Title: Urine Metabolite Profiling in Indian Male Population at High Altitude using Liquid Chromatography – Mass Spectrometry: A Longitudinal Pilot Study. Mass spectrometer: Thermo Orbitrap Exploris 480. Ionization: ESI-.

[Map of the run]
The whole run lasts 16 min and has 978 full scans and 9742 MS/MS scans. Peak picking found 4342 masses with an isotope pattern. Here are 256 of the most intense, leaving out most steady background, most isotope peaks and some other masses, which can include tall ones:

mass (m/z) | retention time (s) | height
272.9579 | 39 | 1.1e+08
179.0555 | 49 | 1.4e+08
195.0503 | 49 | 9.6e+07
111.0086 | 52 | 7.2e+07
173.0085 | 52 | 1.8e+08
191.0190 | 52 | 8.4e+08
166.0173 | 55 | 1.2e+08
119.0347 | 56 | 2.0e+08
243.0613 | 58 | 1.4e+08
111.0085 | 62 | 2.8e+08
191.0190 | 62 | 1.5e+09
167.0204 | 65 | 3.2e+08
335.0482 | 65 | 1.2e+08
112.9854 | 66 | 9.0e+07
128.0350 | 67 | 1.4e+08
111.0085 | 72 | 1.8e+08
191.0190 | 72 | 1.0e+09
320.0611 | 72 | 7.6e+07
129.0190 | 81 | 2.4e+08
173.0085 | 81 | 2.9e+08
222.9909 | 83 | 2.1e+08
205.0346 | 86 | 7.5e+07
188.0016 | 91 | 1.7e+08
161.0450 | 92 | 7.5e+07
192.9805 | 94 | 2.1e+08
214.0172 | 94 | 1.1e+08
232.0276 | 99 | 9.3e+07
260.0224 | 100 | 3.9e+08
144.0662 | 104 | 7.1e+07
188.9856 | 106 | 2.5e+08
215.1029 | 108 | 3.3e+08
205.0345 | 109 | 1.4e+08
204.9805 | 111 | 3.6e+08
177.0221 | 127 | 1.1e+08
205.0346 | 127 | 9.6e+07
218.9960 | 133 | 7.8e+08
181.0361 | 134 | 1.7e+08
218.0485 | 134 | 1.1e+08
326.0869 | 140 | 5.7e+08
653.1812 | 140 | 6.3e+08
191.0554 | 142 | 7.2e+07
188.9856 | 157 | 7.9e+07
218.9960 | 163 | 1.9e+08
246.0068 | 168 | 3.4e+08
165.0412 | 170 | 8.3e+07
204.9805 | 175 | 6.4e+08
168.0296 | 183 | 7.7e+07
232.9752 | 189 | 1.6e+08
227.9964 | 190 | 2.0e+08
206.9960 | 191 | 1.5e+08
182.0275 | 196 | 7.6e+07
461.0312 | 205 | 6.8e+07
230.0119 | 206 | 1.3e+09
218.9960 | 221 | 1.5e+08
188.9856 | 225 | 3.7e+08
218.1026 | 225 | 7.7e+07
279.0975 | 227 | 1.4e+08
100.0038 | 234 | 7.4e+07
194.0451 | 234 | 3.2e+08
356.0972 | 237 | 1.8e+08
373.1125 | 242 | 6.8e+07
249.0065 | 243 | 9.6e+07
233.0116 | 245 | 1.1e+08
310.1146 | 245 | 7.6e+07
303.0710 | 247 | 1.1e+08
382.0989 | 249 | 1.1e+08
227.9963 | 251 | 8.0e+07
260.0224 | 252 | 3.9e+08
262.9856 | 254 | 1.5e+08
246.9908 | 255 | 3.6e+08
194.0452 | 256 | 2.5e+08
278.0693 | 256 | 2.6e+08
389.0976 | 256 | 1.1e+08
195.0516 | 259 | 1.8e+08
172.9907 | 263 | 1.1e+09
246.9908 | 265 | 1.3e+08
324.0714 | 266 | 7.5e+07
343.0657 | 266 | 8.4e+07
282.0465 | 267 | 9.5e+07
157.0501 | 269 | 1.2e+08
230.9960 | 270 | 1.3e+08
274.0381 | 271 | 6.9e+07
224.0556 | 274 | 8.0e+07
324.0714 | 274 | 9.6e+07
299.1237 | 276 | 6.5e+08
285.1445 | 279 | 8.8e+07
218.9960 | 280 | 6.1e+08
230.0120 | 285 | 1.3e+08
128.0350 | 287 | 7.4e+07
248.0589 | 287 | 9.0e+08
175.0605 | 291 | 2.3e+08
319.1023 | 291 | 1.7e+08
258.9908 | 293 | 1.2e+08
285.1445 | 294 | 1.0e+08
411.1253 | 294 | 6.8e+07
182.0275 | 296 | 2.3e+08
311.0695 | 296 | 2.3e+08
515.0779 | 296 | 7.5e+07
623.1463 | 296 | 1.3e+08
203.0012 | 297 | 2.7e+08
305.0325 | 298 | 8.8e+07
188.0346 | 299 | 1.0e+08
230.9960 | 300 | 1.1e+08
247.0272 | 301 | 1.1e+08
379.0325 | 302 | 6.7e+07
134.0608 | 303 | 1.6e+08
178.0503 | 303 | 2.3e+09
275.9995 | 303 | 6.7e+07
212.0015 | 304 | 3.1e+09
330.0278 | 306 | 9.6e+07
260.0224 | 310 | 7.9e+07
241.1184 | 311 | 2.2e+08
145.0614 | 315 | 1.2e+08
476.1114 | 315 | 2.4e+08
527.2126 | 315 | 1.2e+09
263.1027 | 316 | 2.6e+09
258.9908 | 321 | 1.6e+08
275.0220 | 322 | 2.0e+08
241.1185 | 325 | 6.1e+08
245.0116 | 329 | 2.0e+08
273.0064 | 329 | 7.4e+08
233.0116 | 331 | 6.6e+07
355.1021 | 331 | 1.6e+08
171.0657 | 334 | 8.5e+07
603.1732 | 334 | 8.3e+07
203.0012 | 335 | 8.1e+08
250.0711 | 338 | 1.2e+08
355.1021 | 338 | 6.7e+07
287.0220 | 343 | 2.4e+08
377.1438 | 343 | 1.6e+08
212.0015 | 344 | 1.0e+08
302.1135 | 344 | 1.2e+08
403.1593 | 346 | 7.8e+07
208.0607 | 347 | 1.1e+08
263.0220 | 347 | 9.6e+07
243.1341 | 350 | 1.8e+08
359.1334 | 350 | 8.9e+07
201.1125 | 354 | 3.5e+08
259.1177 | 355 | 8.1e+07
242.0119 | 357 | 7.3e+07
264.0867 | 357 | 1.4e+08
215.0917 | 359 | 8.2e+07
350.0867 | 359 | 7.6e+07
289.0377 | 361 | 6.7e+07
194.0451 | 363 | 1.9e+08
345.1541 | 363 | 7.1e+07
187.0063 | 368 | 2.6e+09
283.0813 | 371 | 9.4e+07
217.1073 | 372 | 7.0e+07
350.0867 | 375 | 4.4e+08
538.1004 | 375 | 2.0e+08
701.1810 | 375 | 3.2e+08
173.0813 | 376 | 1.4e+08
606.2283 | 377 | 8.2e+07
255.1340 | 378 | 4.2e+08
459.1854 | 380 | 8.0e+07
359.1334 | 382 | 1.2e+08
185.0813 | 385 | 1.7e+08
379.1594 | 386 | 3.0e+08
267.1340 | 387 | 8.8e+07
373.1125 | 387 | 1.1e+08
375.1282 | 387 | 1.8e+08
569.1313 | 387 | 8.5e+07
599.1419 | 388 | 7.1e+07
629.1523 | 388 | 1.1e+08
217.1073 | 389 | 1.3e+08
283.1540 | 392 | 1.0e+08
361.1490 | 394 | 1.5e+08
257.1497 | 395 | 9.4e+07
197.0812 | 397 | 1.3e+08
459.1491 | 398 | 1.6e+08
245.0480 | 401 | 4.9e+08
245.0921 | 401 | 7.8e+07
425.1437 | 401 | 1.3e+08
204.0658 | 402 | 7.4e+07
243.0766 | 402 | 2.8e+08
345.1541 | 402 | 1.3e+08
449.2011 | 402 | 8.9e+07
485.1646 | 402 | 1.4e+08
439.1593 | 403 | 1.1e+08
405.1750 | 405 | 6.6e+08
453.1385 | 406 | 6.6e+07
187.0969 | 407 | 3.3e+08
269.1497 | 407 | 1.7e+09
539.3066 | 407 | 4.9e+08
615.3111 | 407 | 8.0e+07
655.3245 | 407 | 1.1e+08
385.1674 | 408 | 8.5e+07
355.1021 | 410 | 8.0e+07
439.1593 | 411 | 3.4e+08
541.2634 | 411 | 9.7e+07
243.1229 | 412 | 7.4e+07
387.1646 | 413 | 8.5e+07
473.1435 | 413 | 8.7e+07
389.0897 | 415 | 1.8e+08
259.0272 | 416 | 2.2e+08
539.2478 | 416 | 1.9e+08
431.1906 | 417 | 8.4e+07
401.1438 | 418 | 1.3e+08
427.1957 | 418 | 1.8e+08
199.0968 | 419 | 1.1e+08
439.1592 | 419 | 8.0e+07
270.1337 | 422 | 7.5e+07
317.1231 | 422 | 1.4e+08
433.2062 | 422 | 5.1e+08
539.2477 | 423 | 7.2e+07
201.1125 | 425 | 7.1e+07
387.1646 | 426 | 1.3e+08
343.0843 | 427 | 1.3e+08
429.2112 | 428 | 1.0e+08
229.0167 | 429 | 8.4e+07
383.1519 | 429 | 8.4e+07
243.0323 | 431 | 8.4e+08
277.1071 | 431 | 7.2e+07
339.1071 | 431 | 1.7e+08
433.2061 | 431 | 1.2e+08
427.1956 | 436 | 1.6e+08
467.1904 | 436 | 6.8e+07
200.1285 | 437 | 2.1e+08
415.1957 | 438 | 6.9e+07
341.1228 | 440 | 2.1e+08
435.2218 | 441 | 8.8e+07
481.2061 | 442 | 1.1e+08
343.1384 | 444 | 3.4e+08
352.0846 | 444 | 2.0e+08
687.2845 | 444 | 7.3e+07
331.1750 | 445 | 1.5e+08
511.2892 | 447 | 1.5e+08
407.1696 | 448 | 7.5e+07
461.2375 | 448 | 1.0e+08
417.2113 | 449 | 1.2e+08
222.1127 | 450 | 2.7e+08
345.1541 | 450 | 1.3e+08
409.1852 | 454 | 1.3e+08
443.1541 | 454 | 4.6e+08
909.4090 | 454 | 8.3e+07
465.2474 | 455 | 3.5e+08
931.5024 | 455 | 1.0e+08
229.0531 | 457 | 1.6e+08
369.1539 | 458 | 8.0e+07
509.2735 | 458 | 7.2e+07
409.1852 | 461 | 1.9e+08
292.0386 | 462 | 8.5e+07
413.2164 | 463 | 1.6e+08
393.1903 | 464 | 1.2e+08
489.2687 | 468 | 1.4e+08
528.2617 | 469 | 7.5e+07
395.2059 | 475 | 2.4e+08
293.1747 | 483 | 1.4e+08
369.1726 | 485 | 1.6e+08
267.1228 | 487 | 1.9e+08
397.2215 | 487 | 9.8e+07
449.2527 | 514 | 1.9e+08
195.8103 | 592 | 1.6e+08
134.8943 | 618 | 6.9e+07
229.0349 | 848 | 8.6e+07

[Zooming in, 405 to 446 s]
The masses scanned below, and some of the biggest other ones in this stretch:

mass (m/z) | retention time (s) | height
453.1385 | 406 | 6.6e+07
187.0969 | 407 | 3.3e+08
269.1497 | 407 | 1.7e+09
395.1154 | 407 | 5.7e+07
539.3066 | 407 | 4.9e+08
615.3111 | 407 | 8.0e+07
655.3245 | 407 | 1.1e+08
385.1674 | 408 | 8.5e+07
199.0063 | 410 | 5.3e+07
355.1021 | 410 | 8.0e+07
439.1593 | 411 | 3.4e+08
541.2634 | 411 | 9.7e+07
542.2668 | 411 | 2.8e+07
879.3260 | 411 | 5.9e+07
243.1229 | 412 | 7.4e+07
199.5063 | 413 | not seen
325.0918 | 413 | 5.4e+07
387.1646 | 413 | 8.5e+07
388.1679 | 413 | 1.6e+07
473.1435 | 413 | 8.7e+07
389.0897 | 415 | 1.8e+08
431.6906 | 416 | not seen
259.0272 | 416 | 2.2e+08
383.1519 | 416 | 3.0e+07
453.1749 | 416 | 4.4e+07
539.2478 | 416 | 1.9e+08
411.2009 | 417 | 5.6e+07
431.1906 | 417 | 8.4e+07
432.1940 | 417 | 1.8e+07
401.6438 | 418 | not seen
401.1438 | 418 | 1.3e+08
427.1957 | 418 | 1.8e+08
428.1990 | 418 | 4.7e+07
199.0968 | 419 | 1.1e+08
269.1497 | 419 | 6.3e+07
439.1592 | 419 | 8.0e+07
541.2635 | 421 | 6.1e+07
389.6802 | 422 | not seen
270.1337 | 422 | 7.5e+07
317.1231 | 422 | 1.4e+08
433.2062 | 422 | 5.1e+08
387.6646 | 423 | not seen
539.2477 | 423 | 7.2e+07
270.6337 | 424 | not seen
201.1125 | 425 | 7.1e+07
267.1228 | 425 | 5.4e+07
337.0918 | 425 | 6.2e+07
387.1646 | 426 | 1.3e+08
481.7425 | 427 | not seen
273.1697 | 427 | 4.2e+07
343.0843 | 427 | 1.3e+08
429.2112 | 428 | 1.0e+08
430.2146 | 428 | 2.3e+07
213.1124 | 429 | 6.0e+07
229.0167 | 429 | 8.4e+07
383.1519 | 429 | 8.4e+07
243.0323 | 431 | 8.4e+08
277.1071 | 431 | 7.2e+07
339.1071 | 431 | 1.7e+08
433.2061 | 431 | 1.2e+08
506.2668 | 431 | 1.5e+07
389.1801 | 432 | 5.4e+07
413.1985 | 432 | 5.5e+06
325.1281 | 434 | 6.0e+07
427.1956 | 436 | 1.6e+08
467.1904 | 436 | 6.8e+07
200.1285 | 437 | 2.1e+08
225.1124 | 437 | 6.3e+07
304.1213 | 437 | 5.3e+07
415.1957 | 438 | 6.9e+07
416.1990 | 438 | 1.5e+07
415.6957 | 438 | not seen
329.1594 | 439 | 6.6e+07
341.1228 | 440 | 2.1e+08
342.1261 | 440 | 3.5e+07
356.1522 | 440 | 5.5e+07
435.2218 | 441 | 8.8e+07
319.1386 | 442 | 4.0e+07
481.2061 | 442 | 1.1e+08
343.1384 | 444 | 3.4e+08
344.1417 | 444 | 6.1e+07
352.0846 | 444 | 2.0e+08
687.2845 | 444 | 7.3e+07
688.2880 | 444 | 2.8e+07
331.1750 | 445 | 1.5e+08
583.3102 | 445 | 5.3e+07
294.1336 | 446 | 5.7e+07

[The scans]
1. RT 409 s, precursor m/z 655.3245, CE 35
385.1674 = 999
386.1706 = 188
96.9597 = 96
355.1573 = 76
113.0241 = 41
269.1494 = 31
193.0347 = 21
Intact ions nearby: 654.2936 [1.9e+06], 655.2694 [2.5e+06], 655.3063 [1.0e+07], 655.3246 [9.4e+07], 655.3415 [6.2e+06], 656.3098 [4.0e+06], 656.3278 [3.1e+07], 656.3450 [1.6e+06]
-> Tentative formulas, best first: C32H51N2O10S-, score 0.09. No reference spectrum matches.

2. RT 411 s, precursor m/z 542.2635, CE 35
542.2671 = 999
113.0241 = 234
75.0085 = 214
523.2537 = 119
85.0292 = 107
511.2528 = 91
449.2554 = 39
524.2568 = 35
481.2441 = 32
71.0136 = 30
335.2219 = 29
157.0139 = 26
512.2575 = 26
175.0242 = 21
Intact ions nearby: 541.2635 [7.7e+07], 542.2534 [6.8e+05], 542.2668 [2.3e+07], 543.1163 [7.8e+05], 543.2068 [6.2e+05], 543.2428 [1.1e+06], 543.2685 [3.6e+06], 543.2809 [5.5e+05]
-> By mass alone: 157.0139 C6H5O5-, 113.0241 C5H5O3-, 85.0292 C4H5O2-, 75.0085 C2H3O3-, 71.0136 C3H3O2-. Formula: undetermined. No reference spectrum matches.

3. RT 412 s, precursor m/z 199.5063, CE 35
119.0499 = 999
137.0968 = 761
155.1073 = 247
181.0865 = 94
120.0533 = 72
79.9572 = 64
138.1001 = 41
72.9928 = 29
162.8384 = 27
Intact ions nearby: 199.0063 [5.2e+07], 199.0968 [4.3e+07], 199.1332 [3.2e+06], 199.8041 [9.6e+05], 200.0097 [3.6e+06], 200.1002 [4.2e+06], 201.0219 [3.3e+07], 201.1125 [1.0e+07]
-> Formula: undetermined. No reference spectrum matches.

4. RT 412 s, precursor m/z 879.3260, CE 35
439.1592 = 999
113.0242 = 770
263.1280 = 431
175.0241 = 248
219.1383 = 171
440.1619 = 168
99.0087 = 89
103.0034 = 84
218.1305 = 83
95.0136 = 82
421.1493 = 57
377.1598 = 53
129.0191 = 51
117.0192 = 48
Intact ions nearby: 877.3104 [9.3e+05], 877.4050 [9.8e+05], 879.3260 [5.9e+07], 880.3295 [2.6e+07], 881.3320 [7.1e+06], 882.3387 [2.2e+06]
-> Ion formula probably C42H55O20-.
Peaks:
  95.0136 C5H3O2-
  99.0087 C4H3O3-
  103.0034 C3H3O4-
  113.0242 C5H5O3-
  117.0192 C4H5O4-
  129.0191 C5H5O4-
  175.0241 C6H7O6-
  219.1383 C14H19O2-
  263.1280 C15H19O4-
  377.1598 C20H25O7-
  421.1493 C21H25O9-
  439.1592 C21H27O10-

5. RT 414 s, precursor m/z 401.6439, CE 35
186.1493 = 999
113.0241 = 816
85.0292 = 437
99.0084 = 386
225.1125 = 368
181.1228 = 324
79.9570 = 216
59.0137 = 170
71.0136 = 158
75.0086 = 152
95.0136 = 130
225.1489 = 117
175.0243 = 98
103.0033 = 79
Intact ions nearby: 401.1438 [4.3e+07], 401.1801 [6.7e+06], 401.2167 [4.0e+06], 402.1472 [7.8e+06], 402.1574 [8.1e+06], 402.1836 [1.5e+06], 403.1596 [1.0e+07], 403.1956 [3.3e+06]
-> By mass alone: 113.0241 C5H5O3-, 103.0033 C3H3O4-, 99.0084 C4H3O3-, 95.0136 C5H3O2-, 85.0292 C4H5O2-, 75.0086 C2H3O3-, 71.0136 C3H3O2-, 59.0137 C2H3O2-. Formula: undetermined. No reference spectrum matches.

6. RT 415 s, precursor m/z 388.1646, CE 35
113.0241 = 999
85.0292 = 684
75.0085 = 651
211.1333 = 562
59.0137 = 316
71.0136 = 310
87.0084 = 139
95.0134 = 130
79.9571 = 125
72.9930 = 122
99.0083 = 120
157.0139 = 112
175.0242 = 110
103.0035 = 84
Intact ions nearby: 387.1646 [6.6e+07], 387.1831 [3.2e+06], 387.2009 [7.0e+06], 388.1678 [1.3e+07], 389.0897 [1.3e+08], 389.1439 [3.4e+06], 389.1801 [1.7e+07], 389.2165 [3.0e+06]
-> By mass alone: 157.0139 C6H5O5-, 113.0241 C5H5O3-, 103.0035 C3H3O4-, 99.0083 C4H3O3-, 95.0134 C5H3O2-, 87.0084 C3H3O3-, 85.0292 C4H5O2-, 75.0085 C2H3O3-, 72.9930 C2HO3-, 71.0136 C3H3O2-, 59.0137 C2H3O2-. Formula: undetermined. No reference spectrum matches.

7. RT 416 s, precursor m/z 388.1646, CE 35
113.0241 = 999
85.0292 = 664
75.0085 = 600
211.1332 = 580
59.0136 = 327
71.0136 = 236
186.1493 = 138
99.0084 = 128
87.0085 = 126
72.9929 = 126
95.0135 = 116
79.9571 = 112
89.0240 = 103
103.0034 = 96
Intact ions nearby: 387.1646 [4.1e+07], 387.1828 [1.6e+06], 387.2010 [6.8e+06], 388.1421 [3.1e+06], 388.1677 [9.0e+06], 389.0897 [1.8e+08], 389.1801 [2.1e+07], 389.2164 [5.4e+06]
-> By mass alone: 113.0241 C5H5O3-, 103.0034 C3H3O4-, 99.0084 C4H3O3-, 95.0135 C5H3O2-, 89.0240 C3H5O3-, 87.0085 C3H3O3-, 85.0292 C4H5O2-, 75.0085 C2H3O3-, 72.9929 C2HO3-, 71.0136 C3H3O2-, 59.0136 C2H3O2-. Formula: undetermined. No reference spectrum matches.

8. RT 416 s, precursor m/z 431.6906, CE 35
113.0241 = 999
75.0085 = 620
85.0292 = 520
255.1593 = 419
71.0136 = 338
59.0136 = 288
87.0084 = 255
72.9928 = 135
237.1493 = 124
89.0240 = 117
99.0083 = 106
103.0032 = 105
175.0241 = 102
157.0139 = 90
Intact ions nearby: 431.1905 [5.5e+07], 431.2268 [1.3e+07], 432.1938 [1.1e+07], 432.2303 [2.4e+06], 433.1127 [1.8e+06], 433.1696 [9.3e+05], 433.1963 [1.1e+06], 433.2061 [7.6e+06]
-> By mass alone: 157.0139 C6H5O5-, 113.0241 C5H5O3-, 103.0032 C3H3O4-, 99.0083 C4H3O3-, 89.0240 C3H5O3-, 87.0084 C3H3O3-, 85.0292 C4H5O2-, 75.0085 C2H3O3-, 72.9928 C2HO3-, 71.0136 C3H3O2-, 59.0136 C2H3O2-. Formula: undetermined. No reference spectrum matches.

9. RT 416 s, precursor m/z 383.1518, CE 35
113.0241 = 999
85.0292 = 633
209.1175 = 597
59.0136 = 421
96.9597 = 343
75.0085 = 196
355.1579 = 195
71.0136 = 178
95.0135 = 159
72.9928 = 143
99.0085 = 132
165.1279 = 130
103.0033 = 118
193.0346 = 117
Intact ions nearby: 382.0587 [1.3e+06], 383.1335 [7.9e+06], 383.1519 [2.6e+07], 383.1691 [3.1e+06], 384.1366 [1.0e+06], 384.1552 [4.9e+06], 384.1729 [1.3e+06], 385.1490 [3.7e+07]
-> C19H27O6S-; most likely C19H28O6S as [M-H]-. No structure assigned. This scan alone may not settle the call.
Chance of each structure for C19H28O6S [M-H]-:
  0.20 3beta-sulfooxy-16alpha-hydroxy-androst-5-en-17-one, CC12CCC3C(CC=C4CC(OS(=O)(=O)O)CCC43C)C1CC(O)C2=O
  0.06 CC12CCC3C(C(O)C=C4CC(OS(=O)(=O)O)CCC43C)C1CCC2=O
  0.05 CC12CCC3C(CC=C4CC(O)(OS(=O)(=O)O)CCC43C)C1CCC2=O
  0.05 11-ketoetiocholanolone sulfate, CC12CC(=O)C3C(CCC4CC(OS(=O)(=O)O)CCC43C)C1CCC2=O
  0.04 19-hydroxy-17-oxoandrost-5-en-3-yl sulfuric acid, CC12CCC3C(CC=C4CC(OS(=O)(=O)O)CCC43CO)C1CCC2=O
  0.60 not listed
Peaks:
  59.0136 C2H3O2-
  71.0136 C3H3O2-
  72.9928 C2HO3-
  75.0085 C2H3O3-
  85.0292 C4H5O2-
  95.0135 C5H3O2-
  96.9597 HO4S-
  99.0085 C4H3O3-
  103.0033 C3H3O4-
  113.0241 C5H5O3-
  165.1279 C11H17O-
  209.1175 C12H17O3-
  355.1579 C18H27O5S-

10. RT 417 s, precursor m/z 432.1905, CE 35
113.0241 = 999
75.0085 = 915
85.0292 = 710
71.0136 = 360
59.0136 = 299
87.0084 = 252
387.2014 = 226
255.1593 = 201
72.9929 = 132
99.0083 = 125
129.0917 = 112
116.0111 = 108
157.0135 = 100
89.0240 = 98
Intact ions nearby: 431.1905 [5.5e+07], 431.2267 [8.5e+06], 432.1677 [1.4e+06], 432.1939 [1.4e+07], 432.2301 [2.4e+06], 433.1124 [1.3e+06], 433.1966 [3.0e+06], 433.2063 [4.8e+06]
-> By mass alone: 157.0135 C6H5O5-, 129.0917 C7H13O2-, 113.0241 C5H5O3-, 99.0083 C4H3O3-, 89.0240 C3H5O3-, 87.0084 C3H3O3-, 85.0292 C4H5O2-, 75.0085 C2H3O3-, 72.9929 C2HO3-, 71.0136 C3H3O2-, 59.0136 C2H3O2-. Tentative formulas, best first: C16H36NO8P2-, score 0.21. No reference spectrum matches.

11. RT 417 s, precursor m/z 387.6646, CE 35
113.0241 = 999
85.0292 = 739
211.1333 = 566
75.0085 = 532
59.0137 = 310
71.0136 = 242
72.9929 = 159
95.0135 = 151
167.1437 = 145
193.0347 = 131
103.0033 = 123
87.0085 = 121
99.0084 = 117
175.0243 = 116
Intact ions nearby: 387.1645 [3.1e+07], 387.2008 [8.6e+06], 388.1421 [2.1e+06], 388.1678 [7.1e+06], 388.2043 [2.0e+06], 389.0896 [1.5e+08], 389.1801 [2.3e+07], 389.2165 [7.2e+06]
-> By mass alone: 167.1437 C11H19O-, 113.0241 C5H5O3-, 103.0033 C3H3O4-, 99.0084 C4H3O3-, 95.0135 C5H3O2-, 87.0085 C3H3O3-, 85.0292 C4H5O2-, 75.0085 C2H3O3-, 72.9929 C2HO3-, 71.0136 C3H3O2-, 59.0137 C2H3O2-. Formula: undetermined. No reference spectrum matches.

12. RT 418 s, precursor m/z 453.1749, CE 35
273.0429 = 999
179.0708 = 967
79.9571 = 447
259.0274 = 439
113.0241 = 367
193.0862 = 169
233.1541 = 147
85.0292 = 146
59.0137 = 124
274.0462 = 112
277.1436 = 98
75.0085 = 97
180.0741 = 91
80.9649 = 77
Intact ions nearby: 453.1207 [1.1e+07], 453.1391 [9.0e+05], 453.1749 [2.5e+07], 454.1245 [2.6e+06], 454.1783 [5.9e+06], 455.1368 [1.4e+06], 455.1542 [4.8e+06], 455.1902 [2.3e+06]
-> The ion is C22H29O10-.

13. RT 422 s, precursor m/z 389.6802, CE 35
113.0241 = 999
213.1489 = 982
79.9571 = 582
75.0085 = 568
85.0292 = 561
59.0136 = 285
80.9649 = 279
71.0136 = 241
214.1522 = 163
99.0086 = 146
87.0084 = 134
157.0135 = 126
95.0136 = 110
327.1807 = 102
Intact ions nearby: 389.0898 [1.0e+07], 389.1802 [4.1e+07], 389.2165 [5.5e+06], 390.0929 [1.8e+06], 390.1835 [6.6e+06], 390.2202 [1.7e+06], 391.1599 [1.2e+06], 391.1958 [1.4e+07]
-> By mass alone: 157.0135 C6H5O5-, 113.0241 C5H5O3-, 99.0086 C4H3O3-, 95.0136 C5H3O2-, 87.0084 C3H3O3-, 85.0292 C4H5O2-, 75.0085 C2H3O3-, 71.0136 C3H3O2-, 59.0136 C2H3O2-. Formula: undetermined. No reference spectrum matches.

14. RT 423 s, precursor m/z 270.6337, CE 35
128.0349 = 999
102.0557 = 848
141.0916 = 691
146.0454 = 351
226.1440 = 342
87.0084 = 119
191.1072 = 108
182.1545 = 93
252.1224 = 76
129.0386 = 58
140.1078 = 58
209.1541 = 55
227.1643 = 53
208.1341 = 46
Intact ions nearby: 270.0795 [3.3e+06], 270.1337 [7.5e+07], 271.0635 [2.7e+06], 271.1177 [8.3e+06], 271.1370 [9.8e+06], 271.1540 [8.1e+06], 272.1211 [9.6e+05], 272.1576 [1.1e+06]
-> Formula: undetermined. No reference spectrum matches.

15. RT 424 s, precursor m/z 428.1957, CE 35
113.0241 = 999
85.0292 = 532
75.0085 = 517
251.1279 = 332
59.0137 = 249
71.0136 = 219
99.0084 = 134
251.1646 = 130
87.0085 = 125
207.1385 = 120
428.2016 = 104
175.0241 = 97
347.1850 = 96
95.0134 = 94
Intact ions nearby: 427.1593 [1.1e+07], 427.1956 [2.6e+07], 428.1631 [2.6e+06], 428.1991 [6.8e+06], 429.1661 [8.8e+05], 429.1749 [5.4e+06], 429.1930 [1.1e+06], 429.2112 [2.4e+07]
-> By mass alone: 113.0241 C5H5O3-, 99.0084 C4H3O3-, 95.0134 C5H3O2-, 87.0085 C3H3O3-, 85.0292 C4H5O2-, 75.0085 C2H3O3-, 71.0136 C3H3O2-, 59.0137 C2H3O2-. Tentative formulas, best first: C17H36NO7P2-, score 0.41. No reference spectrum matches.

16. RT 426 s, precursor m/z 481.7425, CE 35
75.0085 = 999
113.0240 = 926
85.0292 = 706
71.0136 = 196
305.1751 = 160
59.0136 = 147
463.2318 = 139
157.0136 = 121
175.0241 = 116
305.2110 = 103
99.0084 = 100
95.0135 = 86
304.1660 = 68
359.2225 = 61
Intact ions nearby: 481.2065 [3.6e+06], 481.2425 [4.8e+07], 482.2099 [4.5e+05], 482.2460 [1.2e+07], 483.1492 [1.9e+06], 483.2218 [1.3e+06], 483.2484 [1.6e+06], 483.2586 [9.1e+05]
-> By mass alone: 157.0136 C6H5O5-, 113.0240 C5H5O3-, 99.0084 C4H3O3-, 95.0135 C5H3O2-, 85.0292 C4H5O2-, 75.0085 C2H3O3-, 71.0136 C3H3O2-, 59.0136 C2H3O2-. Formula: undetermined. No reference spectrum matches.

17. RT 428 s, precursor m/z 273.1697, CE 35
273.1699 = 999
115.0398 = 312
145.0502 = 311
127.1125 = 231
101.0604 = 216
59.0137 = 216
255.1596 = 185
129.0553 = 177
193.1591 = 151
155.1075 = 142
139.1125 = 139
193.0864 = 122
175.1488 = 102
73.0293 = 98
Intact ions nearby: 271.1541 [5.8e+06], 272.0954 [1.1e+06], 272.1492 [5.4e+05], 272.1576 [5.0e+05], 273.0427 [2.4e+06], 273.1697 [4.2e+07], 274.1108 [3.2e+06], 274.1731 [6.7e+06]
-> A weak lead: FA 14:1;O3, C14H26O5, [M-H]-.
Peaks:
  59.0137 C2H3O2-
  73.0293 C3H5O2-
  101.0604 C5H9O2-
  115.0398 C5H7O3-
  127.1125 C8H15O-
  129.0553 C6H9O3-
  139.1125 C9H15O-
  145.0502 C6H9O4-
  155.1075 C9H15O2-
  175.1488 C13H19-
  193.0864 C11H13O3-
  193.1591 C13H21O-
  255.1596 C14H23O4-
  273.1699 C14H25O5- (precursor)

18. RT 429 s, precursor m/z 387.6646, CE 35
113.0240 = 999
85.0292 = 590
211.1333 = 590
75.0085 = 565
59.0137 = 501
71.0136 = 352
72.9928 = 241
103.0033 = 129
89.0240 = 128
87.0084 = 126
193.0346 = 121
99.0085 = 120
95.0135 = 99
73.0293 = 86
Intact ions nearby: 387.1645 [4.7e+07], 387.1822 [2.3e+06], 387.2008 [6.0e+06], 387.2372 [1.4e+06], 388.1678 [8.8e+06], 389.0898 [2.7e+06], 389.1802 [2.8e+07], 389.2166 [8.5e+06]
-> By mass alone: 113.0240 C5H5O3-, 103.0033 C3H3O4-, 99.0085 C4H3O3-, 95.0135 C5H3O2-, 89.0240 C3H5O3-, 87.0084 C3H3O3-, 85.0292 C4H5O2-, 75.0085 C2H3O3-, 73.0293 C3H5O2-, 72.9928 C2HO3-, 71.0136 C3H3O2-, 59.0137 C2H3O2-. Formula: undetermined. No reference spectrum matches.

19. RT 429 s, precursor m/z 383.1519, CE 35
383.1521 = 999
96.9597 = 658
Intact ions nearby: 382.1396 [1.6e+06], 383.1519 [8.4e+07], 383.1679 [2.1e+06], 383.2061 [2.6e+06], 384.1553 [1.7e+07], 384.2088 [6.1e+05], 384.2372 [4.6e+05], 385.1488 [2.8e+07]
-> C19H27O6S-; most likely C19H28O6S as [M-H]-. No structure assigned. Likely class: Steroids and steroid derivatives. This scan alone may not settle the call.
Chance of each structure for C19H28O6S [M-H]-:
  0.20 3beta-sulfooxy-16alpha-hydroxy-androst-5-en-17-one, CC12CCC3C(CC=C4CC(OS(=O)(=O)O)CCC43C)C1CC(O)C2=O
  0.06 CC12CCC3C(C(O)C=C4CC(OS(=O)(=O)O)CCC43C)C1CCC2=O
  0.05 CC12CCC3C(CC=C4CC(O)(OS(=O)(=O)O)CCC43C)C1CCC2=O
  0.05 11-ketoetiocholanolone sulfate, CC12CC(=O)C3C(CCC4CC(OS(=O)(=O)O)CCC43C)C1CCC2=O
  0.04 19-hydroxy-17-oxoandrost-5-en-3-yl sulfuric acid, CC12CCC3C(CC=C4CC(OS(=O)(=O)O)CCC43CO)C1CCC2=O
  0.60 not listed
Peaks:
  96.9597 HO4S-
  383.1521 C19H27O6S- (precursor)

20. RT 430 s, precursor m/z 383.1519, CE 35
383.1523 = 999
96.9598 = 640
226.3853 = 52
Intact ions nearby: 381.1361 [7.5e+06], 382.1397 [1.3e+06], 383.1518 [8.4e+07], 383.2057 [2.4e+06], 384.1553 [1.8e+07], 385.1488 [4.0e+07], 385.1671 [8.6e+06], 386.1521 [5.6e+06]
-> C19H27O6S-; most likely C19H28O6S as [M-H]-. No structure assigned. This scan alone may not settle the call.
Chance of each structure for C19H28O6S [M-H]-:
  0.20 3beta-sulfooxy-16alpha-hydroxy-androst-5-en-17-one, CC12CCC3C(CC=C4CC(OS(=O)(=O)O)CCC43C)C1CC(O)C2=O
  0.06 CC12CCC3C(C(O)C=C4CC(OS(=O)(=O)O)CCC43C)C1CCC2=O
  0.05 CC12CCC3C(CC=C4CC(O)(OS(=O)(=O)O)CCC43C)C1CCC2=O
  0.05 11-ketoetiocholanolone sulfate, CC12CC(=O)C3C(CCC4CC(OS(=O)(=O)O)CCC43C)C1CCC2=O
  0.04 19-hydroxy-17-oxoandrost-5-en-3-yl sulfuric acid, CC12CCC3C(CC=C4CC(OS(=O)(=O)O)CCC43CO)C1CCC2=O
  0.60 not listed
Peaks:
  96.9598 HO4S-
  383.1523 C19H27O6S- (precursor)

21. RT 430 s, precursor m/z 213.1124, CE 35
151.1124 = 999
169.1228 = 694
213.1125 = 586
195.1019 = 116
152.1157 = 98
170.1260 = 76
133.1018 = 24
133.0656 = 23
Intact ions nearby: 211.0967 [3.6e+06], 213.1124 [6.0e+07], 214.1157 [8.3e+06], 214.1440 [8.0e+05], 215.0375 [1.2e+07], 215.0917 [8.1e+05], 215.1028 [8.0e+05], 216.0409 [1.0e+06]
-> A weak lead: FA 11:2;O2, C11H18O4, [M-H]-.
Peaks:
  151.1124 C10H15O-
  169.1228 C10H17O2-
  195.1019 C11H15O3-
  213.1125 C11H17O4- (precursor)

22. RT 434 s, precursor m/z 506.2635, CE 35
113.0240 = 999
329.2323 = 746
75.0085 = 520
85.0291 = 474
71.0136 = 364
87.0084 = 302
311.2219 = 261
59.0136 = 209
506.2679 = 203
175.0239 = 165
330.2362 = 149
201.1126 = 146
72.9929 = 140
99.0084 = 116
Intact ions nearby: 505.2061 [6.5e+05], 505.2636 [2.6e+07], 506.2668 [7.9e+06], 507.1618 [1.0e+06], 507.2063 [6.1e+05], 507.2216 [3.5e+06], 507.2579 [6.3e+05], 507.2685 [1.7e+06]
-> Tentative formulas, best first: C20H46NO9P2-, score 0.67. If C20H46NO9P2-: fragments: 329.2323 C18H33O5-, 311.2219 C18H31O4-, 201.1126 C10H17O4-, 175.0239 C6H7O6-, 113.0240 C5H5O3-, 99.0084 C4H3O3-, 87.0084 C3H3O3-, 85.0291 C4H5O2-, 75.0085 C2H3O3-, 72.9929 C2HO3-, 71.0136 C3H3O2-, 59.0136 C2H3O2-. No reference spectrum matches.

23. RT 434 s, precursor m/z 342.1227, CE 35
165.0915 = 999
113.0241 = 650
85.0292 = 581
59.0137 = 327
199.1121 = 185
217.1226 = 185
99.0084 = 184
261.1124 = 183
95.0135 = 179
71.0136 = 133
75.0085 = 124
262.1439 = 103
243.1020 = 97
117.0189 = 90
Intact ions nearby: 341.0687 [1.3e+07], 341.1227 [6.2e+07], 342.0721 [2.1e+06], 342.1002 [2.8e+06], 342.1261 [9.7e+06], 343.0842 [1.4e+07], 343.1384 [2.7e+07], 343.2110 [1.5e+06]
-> By mass alone: 165.0915 C10H13O2-, 117.0189 C4H5O4-, 113.0241 C5H5O3-, 99.0084 C4H3O3-, 95.0135 C5H3O2-, 85.0292 C4H5O2-, 75.0085 C2H3O3-, 71.0136 C3H3O2-, 59.0137 C2H3O2-. Tentative formulas, best first: C12H26NO6P2-, score 0.46. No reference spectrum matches.

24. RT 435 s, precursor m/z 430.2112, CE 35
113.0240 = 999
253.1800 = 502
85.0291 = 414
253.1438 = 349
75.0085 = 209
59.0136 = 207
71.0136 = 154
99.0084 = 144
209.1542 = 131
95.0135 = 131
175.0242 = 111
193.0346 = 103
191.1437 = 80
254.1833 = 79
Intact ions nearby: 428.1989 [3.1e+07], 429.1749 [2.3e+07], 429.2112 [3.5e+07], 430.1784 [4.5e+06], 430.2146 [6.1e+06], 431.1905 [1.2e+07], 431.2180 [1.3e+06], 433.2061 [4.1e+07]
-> By mass alone: 113.0240 C5H5O3-, 99.0084 C4H3O3-, 95.0135 C5H3O2-, 85.0291 C4H5O2-, 75.0085 C2H3O3-, 71.0136 C3H3O2-, 59.0136 C2H3O2-. Tentative formulas, best first: C17H38NO7P2-, score 0.43. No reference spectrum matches.

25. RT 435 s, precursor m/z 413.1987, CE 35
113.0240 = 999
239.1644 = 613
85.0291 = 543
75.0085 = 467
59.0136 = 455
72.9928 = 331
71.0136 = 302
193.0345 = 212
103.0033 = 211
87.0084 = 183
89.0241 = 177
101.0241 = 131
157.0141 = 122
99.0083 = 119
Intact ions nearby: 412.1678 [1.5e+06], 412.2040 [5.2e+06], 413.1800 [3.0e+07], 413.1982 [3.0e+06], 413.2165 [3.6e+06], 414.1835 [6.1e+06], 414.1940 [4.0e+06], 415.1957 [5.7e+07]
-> Tentative formulas, best first: C21H33O6S-, score 0.86. The first would be C21H34O6S as [M-H]-. If C21H33O6S-: assigned ions: 239.1644 C14H23O3-, 157.0141 C6H5O5-, 113.0240 C5H5O3-, 103.0033 C3H3O4-, 101.0241 C4H5O3-, 99.0083 C4H3O3-, 89.0241 C3H5O3-, 87.0084 C3H3O3-, 85.0291 C4H5O2-, 75.0085 C2H3O3-, 72.9928 C2HO3-, 71.0136 C3H3O2-, 59.0136 C2H3O2-. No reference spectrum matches. The spectrum may be mixed.

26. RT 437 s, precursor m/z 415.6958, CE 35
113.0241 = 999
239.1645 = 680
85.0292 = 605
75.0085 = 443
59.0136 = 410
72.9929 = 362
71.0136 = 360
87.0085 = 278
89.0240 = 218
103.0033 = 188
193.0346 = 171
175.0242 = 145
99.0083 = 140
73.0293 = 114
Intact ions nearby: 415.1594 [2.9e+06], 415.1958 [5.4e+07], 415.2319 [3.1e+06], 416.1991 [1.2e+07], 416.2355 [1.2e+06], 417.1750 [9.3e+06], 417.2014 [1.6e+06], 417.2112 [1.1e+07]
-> By mass alone: 113.0241 C5H5O3-, 103.0033 C3H3O4-, 99.0083 C4H3O3-, 89.0240 C3H5O3-, 87.0085 C3H3O3-, 85.0292 C4H5O2-, 75.0085 C2H3O3-, 73.0293 C3H5O2-, 72.9929 C2HO3-, 71.0136 C3H3O2-, 59.0136 C2H3O2-. Formula: undetermined. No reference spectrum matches.

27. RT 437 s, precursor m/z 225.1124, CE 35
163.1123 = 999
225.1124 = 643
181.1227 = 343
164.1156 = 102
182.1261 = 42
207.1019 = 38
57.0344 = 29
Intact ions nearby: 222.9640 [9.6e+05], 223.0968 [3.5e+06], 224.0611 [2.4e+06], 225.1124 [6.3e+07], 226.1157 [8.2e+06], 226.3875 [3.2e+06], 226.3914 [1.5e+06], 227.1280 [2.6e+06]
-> A weak lead: FA 12:3;O2, C12H18O4, [M-H]-.
Peaks:
  163.1123 C11H15O-
  181.1227 C11H17O2-
  225.1124 C12H17O4- (precursor)

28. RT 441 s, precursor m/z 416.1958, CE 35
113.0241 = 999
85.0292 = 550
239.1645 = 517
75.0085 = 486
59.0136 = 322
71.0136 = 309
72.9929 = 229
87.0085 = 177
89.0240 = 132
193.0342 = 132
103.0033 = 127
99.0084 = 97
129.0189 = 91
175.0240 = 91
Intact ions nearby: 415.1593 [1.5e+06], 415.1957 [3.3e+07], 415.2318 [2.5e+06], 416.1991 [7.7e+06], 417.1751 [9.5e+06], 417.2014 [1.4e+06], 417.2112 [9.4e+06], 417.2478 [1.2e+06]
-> By mass alone: 129.0189 C5H5O4-, 113.0241 C5H5O3-, 103.0033 C3H3O4-, 99.0084 C4H3O3-, 89.0240 C3H5O3-, 87.0085 C3H3O3-, 85.0292 C4H5O2-, 75.0085 C2H3O3-, 72.9929 C2HO3-, 71.0136 C3H3O2-, 59.0136 C2H3O2-. Tentative formulas, best first: C16H36NO7P2-, score 0.36. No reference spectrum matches.

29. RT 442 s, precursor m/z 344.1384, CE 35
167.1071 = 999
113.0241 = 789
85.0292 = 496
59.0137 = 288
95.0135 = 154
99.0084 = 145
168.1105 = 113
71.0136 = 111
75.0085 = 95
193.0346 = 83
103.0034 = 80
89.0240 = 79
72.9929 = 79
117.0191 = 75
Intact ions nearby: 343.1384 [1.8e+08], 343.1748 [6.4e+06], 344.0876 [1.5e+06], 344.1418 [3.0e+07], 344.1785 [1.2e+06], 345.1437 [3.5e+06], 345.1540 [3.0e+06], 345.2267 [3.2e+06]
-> By mass alone: 167.1071 C10H15O2-, 117.0191 C4H5O4-, 113.0241 C5H5O3-, 103.0034 C3H3O4-, 99.0084 C4H3O3-, 95.0135 C5H3O2-, 89.0240 C3H5O3-, 85.0292 C4H5O2-, 75.0085 C2H3O3-, 72.9929 C2HO3-, 71.0136 C3H3O2-, 59.0137 C2H3O2-. Tentative formulas, best first: C12H28NO6P2-, score 0.39. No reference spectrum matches.

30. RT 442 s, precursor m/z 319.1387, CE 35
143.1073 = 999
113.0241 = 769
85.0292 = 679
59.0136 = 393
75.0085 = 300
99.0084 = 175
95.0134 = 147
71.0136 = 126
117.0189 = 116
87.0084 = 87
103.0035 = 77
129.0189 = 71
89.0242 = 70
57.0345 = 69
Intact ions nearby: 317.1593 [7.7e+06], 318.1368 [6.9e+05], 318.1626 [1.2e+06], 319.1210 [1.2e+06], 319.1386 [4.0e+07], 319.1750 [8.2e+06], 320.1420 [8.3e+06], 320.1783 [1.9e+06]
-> Tentatively Valproic acid acyl-glucuronide, CCCC(CCC)C(=O)OC1OC(C(=O)O)C(O)C(O)C1O or a related isomer (C14H24O8, [M-H]-).
Chance of each structure for C14H24O8 [M-H]-:
  0.26 Valproic acid acyl-glucuronide, CCCC(CCC)C(=O)OC1OC(C(=O)O)C(O)C(O)C1O
  0.05 Octanoylglucuronide, CCCCCCCC(=O)OC1OC(C(=O)O)C(O)C(O)C1O
  0.69 not listed
Peaks:
  57.0345 C3H5O-
  59.0136 C2H3O2-
  71.0136 C3H3O2-
  75.0085 C2H3O3-
  85.0292 C4H5O2-
  87.0084 C3H3O3-
  89.0242 C3H5O3-
  95.0134 C5H3O2-
  99.0084 C4H3O3-
  103.0035 C3H3O4-
  113.0241 C5H5O3-
  117.0189 C4H5O4-
  129.0189 C5H5O4-
  143.1073 C8H15O2-

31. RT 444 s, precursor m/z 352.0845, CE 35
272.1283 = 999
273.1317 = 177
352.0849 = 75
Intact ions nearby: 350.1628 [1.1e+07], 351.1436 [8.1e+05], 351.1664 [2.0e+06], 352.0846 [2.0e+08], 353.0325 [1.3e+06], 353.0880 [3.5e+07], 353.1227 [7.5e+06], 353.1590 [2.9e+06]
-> C16H18NO6S-; most likely C16H19NO6S as [M-H]-. No structure assigned.
Peaks:
  272.1283 C16H18NO3-
  352.0849 C16H18NO6S- (precursor)

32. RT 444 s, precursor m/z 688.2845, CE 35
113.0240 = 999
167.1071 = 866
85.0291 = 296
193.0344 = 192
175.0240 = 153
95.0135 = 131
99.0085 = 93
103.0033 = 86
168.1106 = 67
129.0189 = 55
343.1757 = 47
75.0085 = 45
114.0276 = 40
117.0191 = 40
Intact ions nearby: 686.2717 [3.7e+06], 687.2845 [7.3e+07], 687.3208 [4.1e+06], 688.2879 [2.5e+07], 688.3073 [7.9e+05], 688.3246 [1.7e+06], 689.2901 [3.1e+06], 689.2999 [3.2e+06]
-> By mass alone: 129.0189 C5H5O4-, 113.0240 C5H5O3-, 103.0033 C3H3O4-, 99.0085 C4H3O3-, 95.0135 C5H3O2-, 85.0291 C4H5O2-. Tentative formulas, best first: C37H42N3O10-, score 0.27. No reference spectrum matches.

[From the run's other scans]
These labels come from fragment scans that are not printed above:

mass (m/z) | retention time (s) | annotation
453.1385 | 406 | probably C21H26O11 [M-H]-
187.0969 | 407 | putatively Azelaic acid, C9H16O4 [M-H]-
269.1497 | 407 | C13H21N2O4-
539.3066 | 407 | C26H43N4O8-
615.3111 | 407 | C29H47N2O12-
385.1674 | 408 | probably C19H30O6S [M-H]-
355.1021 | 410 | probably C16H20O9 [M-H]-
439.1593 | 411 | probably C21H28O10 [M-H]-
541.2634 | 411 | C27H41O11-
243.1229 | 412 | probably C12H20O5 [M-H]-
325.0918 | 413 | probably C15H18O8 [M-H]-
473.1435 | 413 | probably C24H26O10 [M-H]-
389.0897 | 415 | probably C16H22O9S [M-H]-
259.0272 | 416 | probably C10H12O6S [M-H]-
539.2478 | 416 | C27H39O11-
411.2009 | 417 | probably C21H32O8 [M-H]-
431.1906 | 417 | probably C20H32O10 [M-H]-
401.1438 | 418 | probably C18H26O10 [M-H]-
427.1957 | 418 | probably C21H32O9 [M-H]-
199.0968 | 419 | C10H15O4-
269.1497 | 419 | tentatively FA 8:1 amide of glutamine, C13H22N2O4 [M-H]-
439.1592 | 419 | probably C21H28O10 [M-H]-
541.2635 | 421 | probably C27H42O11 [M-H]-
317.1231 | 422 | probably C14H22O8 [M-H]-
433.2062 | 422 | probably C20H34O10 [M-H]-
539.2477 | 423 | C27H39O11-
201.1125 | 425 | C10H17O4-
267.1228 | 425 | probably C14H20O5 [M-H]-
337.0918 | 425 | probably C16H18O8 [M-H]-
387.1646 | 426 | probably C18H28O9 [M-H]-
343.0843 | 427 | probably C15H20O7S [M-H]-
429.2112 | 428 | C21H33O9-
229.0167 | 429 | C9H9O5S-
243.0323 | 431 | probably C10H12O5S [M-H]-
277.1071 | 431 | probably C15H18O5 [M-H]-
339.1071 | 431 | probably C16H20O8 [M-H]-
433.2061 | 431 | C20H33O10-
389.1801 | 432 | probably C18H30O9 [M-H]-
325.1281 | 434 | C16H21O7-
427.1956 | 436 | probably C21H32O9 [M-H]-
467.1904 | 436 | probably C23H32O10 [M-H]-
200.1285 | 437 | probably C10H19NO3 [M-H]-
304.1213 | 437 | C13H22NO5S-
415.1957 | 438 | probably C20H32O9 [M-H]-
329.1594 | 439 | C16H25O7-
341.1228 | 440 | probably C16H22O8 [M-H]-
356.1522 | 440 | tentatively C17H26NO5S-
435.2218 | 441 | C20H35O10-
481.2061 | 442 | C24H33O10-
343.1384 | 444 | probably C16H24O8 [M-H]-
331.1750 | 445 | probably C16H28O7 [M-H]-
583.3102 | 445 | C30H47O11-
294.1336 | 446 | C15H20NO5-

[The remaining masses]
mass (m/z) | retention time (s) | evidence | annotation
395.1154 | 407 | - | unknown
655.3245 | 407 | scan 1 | unknown
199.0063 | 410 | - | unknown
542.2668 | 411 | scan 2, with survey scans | probably an isotope peak of 541.2634
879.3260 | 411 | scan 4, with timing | probably [2M-H]- of the molecule that gives 439.1593 (C21H28O10)
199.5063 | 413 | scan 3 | unknown
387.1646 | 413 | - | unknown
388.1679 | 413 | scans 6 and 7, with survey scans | probably an isotope peak of 387.1646
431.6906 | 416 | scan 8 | unknown
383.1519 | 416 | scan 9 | probably C19H28O6S [M-H]-
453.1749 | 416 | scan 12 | probably C22H29O10-
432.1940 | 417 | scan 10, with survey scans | probably an isotope peak of 431.1906
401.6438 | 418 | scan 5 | unknown
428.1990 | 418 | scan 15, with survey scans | probably an isotope peak of 427.1957
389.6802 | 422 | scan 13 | unknown
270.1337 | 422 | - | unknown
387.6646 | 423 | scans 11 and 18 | unknown
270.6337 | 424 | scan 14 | unknown
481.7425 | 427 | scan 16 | unknown
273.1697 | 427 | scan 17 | tentatively FA 14:1;O3, C14H26O5 [M-H]-
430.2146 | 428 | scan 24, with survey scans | probably an isotope peak of 429.2112
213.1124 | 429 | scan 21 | tentatively FA 11:2;O2, C11H18O4 [M-H]-
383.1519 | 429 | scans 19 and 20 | probably C19H28O6S [M-H]-
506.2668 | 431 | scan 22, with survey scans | probably an isotope peak of 505.2635
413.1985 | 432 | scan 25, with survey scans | probably an isotope peak of 411.2008
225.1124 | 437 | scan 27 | tentatively FA 12:3;O2, C12H18O4 [M-H]-
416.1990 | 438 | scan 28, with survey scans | probably an isotope peak of 415.1957
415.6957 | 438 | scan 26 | unknown
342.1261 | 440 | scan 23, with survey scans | probably an isotope peak of 341.1228
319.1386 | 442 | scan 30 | tentatively Valproic acid acyl-glucuronide or an isomer, C14H24O8 [M-H]-
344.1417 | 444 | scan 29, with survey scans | probably an isotope peak of 343.1384
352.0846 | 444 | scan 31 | probably C16H19NO6S [M-H]-
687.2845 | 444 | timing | probably [2M-H]- of the molecule that gives 343.1384 (C16H24O8)
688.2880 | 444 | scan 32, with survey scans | probably an isotope peak of 687.2845

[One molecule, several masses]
- At 411 s, 2 masses probably come from one molecule, C21H28O10: 439.1593 [M-H]- and 879.3260 [2M-H]-.
- At 444 s, 2 masses probably come from one molecule, C16H24O8: 343.1384 [M-H]- and 687.2845 [2M-H]-.